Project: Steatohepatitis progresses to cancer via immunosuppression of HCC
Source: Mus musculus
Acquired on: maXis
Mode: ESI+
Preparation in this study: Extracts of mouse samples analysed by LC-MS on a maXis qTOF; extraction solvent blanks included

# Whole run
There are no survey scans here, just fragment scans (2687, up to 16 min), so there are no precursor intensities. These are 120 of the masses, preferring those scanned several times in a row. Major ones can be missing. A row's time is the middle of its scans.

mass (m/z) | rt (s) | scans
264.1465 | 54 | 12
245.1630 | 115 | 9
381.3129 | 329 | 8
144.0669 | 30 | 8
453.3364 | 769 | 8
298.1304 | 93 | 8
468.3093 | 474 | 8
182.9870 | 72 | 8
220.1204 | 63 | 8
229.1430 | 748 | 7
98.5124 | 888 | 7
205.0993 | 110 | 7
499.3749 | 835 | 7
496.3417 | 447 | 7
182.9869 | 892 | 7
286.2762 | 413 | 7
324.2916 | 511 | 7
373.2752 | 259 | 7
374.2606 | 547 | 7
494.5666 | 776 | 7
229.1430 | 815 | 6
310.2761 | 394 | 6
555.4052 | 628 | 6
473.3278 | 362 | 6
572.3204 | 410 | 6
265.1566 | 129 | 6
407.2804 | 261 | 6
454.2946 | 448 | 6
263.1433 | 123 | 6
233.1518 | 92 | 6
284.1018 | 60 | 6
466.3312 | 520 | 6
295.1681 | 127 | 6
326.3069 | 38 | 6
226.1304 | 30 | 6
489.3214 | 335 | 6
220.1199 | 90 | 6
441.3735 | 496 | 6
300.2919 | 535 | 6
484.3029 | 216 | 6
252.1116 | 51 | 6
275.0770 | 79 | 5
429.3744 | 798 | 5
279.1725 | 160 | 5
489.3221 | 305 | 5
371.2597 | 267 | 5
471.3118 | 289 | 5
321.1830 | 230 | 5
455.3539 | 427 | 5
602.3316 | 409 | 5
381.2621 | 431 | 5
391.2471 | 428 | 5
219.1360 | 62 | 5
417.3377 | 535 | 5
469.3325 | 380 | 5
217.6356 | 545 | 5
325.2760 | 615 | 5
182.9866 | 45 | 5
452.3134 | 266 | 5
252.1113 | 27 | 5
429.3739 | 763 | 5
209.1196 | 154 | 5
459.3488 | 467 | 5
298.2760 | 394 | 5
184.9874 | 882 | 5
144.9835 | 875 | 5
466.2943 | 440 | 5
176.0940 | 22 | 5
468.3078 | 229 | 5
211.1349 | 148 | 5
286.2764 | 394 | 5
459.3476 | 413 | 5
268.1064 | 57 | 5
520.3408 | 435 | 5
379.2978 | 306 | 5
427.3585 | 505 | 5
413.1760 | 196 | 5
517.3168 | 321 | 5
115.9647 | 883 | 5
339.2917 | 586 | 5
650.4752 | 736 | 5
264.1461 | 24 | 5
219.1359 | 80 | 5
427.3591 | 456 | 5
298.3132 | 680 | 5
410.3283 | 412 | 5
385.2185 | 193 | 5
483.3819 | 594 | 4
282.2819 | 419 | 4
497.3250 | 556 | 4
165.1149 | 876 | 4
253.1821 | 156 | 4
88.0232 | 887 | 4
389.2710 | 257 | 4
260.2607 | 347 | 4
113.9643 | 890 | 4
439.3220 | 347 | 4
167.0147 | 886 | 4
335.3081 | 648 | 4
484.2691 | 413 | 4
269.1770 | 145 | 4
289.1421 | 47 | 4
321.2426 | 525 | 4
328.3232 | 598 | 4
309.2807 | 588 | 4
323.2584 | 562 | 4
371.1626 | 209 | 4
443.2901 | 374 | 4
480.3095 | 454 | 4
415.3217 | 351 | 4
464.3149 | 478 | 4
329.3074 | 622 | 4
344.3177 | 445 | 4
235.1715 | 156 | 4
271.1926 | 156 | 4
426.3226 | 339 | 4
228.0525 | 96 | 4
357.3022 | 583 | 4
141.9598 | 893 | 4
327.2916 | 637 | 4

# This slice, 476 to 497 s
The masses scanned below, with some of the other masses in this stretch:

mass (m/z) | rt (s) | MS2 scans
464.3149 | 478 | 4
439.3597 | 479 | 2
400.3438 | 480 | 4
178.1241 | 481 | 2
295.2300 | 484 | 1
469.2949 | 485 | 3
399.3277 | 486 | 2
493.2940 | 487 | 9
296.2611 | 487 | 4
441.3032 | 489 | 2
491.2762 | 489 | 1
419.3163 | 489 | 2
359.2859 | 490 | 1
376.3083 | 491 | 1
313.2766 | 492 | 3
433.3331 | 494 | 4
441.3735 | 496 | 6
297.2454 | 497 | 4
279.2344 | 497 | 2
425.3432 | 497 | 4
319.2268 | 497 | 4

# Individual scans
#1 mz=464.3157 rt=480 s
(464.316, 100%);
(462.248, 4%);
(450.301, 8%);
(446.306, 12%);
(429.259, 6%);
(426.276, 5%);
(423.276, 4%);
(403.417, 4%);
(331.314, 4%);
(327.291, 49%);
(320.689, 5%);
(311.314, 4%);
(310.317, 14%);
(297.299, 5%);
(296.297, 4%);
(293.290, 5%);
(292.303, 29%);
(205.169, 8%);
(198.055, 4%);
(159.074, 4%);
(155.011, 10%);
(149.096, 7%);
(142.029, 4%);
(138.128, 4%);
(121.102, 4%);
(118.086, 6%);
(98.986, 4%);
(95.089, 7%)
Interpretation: Mass differences fit H2O to 446.306. A weak lead: LPE O-18:2, C23H46NO6P, [M+H]+. A better scan would help confirm this.

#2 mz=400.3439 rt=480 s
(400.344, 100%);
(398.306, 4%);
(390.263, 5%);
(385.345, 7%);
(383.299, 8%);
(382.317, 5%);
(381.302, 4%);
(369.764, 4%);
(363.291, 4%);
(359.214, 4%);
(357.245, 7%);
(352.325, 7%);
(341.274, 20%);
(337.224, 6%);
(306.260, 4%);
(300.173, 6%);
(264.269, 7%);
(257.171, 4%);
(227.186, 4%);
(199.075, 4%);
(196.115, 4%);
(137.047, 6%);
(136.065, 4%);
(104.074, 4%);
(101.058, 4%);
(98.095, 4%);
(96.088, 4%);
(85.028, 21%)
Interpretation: Fragments: 352.325 C22H42NO2+, 264.269 C18H34N+, 98.095 C6H12N+, 85.028 C4H5O2+. Best ion formula, uncertain: C23H46NO4+.

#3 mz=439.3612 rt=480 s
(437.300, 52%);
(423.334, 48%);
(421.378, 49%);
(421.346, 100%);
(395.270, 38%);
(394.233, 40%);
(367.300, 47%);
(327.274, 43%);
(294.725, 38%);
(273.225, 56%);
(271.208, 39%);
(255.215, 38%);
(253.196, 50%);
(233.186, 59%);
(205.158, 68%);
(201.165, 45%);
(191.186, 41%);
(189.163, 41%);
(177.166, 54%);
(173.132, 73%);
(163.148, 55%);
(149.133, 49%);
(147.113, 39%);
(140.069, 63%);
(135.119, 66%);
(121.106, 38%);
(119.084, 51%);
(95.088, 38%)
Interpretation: Ion formula C30H47O2+; adduct and structure open. A better scan would help confirm this.

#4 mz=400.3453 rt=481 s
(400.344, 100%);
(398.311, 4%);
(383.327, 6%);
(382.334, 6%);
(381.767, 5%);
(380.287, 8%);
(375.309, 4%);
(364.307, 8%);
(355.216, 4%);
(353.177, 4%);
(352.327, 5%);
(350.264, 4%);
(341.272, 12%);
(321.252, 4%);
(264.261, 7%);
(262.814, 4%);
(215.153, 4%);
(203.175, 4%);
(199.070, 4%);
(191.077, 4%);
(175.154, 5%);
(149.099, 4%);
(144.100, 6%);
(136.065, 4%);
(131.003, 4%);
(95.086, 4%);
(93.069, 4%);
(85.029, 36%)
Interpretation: Mass differences fit H2O to 382.334, C3H9N to 341.272. Fragments: 382.334 C23H44NO3+, 341.272 C20H37O4+, 93.069 C7H9+, 85.029 C4H5O2+. Best ion formula, uncertain: C23H46NO4+.

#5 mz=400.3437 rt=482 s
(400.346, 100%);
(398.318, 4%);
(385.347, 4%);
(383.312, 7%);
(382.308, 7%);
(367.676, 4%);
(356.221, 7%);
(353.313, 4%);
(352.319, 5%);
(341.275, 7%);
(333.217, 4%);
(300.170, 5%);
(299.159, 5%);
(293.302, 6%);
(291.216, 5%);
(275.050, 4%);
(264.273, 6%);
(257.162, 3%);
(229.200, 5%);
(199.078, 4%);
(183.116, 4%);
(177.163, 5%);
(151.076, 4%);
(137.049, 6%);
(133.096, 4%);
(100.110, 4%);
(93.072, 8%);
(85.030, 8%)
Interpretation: Best ion formula, uncertain: C23H46NO4+.

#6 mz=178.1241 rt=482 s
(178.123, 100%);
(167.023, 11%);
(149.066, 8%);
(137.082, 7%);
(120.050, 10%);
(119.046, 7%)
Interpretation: Best ion formula, uncertain: C11H16NO+. A better scan would help confirm this.

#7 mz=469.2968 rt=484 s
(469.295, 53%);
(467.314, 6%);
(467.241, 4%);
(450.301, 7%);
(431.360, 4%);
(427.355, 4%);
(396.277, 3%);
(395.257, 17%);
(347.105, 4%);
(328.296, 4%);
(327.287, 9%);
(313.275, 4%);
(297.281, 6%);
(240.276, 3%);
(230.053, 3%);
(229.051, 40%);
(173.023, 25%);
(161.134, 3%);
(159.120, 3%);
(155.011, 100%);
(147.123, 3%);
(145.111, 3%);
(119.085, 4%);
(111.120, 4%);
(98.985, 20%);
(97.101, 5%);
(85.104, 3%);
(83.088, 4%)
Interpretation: Fragments: 395.257 C19H40O6P+, 297.281 C19H37O2+, 155.011 C3H8O5P+, 119.085 C9H11+, 98.985 H4O4P+, 97.101 C7H13+. Likely the lipid LPG O-16:1 (C22H45O8P, [M+H]+).

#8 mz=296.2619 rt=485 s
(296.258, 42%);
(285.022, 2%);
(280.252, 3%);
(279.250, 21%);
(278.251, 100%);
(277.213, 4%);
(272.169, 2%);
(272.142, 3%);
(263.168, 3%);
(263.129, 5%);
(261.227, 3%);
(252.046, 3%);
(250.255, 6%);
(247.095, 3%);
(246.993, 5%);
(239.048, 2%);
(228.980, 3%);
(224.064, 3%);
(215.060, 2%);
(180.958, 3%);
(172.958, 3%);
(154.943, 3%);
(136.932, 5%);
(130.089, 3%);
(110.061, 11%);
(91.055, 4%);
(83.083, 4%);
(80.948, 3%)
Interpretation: Mass differences fit H2O to 278.251. Peaks explained: 278.251 C18H32NO+, 250.255 C17H32N+, 110.061 C6H8NO+. Best ion formula, uncertain: C18H34NO2+.

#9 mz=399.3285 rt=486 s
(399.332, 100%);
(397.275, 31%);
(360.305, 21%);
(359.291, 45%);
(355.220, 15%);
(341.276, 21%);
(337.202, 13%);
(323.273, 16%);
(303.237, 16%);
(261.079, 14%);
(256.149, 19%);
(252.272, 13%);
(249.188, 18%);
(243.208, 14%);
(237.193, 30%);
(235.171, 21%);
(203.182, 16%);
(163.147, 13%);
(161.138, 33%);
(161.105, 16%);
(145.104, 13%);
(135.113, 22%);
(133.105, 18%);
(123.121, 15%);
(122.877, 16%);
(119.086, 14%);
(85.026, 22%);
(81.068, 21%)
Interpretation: By mass alone: 119.086 C9H11+.

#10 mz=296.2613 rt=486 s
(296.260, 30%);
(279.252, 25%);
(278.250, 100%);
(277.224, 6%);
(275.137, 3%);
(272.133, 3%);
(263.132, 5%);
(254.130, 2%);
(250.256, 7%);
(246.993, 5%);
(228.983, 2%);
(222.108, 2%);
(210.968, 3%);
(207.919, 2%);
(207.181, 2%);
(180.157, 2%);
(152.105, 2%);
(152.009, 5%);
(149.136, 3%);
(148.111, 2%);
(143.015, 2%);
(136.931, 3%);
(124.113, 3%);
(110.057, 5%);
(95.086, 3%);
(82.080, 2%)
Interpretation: Mass differences fit H2O to 278.250. Likely formula C18H33NO2 ([M+H]+, ion C18H34NO2+). A better scan would help confirm this.

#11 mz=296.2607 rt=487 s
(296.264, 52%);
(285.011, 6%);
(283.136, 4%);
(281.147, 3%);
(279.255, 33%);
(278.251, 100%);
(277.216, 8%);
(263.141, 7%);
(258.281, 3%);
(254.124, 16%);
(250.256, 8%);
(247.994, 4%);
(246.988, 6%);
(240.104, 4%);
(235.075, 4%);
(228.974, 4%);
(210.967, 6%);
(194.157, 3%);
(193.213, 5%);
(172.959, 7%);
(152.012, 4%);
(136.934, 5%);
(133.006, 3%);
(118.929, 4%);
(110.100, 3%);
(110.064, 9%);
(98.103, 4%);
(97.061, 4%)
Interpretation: Mass differences fit H2O to 278.251. Ranked ion formulas (unconfirmed): C18H34NO2+ 0.90. If right, neutral C18H33NO2, [M+H]+. Under C18H34NO2+: fragments: 278.251 C18H32NO+, 250.256 C17H32N+.

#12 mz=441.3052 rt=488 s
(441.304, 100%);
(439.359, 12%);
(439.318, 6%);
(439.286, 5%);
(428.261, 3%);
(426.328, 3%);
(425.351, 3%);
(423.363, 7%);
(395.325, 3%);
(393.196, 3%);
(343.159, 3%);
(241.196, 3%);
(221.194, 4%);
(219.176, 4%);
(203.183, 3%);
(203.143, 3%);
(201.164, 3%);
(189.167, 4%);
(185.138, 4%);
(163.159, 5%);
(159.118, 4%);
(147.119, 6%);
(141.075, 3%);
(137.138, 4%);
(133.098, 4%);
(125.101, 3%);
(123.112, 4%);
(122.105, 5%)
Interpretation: By mass alone: 159.118 C12H15+, 147.119 C11H15+.

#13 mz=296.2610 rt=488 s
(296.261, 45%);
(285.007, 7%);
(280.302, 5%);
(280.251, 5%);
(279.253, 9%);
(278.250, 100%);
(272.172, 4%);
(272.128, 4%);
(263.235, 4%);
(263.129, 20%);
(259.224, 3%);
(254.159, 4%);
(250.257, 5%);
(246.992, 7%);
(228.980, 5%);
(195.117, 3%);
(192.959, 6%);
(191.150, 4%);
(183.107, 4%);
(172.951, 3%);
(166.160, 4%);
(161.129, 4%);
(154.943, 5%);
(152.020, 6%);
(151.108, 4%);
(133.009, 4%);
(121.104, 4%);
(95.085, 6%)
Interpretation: Mass differences fit H2O to 278.250. Best ion formula, uncertain: C18H34NO2+.

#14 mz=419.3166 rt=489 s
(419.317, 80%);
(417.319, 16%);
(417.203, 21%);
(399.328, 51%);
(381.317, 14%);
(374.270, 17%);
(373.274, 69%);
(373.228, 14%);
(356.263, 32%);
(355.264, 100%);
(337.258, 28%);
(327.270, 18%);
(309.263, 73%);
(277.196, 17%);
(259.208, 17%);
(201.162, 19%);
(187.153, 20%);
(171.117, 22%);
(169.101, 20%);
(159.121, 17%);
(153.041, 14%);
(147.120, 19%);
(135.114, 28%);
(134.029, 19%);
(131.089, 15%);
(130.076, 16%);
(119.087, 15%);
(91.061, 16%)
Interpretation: Mass differences fit C2H6O to 373.274. Fragment formulas: 373.274 C24H37O3+, 355.264 C24H35O2+, 327.270 C23H35O+, 259.208 C18H27O+, 171.117 C13H15+, 169.101 C13H13+. Best ion formula, uncertain: C26H43O4+. Much of the strong signal is not assigned to this ion.

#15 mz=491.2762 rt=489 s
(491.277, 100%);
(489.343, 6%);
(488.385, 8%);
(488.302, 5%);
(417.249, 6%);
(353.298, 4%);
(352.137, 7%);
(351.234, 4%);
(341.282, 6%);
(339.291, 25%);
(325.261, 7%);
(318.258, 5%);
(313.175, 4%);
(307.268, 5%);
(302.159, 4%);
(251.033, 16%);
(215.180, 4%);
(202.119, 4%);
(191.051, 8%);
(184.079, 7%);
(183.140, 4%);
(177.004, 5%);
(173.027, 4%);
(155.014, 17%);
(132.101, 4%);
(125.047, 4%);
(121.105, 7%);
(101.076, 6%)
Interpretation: Appears at about the same time as scan 7, and the two masses fit one molecule, C22H45O8P, as [M+H]+ there and [M+Na]+ here. So this ion is probably C22H45NaO8P+.

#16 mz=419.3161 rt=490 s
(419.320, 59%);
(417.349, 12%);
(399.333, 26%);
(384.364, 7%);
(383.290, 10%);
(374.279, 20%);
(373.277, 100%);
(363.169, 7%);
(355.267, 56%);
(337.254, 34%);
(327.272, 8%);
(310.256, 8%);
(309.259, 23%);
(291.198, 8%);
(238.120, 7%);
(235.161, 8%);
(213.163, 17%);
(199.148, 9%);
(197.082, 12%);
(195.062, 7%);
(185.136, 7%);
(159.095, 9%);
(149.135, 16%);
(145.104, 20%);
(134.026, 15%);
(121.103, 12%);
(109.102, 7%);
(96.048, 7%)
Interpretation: Mass differences fit C2H6O to 373.277. Peaks explained: 373.277 C24H37O3+, 355.267 C24H35O2+, 337.254 C24H33O+, 309.259 C23H33+, 213.163 C16H21+, 121.103 C9H13+. Best ion formula, uncertain: C26H43O4+.

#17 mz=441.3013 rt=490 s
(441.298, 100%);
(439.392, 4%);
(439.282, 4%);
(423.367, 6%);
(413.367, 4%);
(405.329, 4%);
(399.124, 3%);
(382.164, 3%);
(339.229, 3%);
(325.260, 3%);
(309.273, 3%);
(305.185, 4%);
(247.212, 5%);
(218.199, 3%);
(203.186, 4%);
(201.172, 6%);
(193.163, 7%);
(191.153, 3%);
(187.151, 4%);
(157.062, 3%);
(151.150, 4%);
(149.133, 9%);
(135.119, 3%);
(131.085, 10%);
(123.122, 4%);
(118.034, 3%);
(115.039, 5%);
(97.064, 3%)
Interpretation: Best ion formula, uncertain: C26H42NaO4+. This ion alone may not settle the call.

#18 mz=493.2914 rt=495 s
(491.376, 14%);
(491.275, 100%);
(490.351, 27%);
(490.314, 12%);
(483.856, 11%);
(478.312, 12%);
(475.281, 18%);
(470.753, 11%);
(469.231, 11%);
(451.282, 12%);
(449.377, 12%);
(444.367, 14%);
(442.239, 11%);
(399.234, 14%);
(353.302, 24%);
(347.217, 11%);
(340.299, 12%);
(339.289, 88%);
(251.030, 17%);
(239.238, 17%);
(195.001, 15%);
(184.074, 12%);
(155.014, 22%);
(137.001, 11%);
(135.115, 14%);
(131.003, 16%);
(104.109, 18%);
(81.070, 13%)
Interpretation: Mass differences fit H2O to 475.281, C2H2O to 451.282.

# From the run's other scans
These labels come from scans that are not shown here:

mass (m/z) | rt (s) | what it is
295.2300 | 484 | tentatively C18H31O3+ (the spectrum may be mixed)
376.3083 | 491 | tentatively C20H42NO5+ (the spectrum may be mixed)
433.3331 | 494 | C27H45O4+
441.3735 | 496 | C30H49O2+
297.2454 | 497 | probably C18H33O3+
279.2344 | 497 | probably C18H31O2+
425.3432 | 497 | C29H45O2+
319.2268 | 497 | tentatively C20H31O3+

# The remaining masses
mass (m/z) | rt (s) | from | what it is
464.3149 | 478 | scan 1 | tentatively LPE O-18:2, C23H46NO6P [M+H]+
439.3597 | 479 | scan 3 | probably C30H47O2+
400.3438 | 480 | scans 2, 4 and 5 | tentatively C23H46NO4+
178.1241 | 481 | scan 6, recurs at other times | tentatively C11H16NO+ (perhaps background, or a peak's tail)
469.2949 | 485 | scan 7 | likely LPG O-16:1, C22H45O8P [M+H]+
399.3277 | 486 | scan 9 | unlabelled
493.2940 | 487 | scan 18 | unlabelled
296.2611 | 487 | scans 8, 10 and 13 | probably C18H33NO2 [M+H]+
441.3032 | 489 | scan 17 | tentatively C26H42NaO4+
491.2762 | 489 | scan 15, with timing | probably [M+Na]+ of the molecule that gives 469.2949 (likely LPG O-16:1)
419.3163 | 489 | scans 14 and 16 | tentatively C26H43O4+ (the spectrum may be mixed)
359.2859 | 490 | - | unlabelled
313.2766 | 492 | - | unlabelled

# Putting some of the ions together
- At 485 s, 2 masses probably come from one molecule, likely LPG O-16:1 (C22H45O8P): 469.2949 [M+H]+ and 491.2762 [M+Na]+.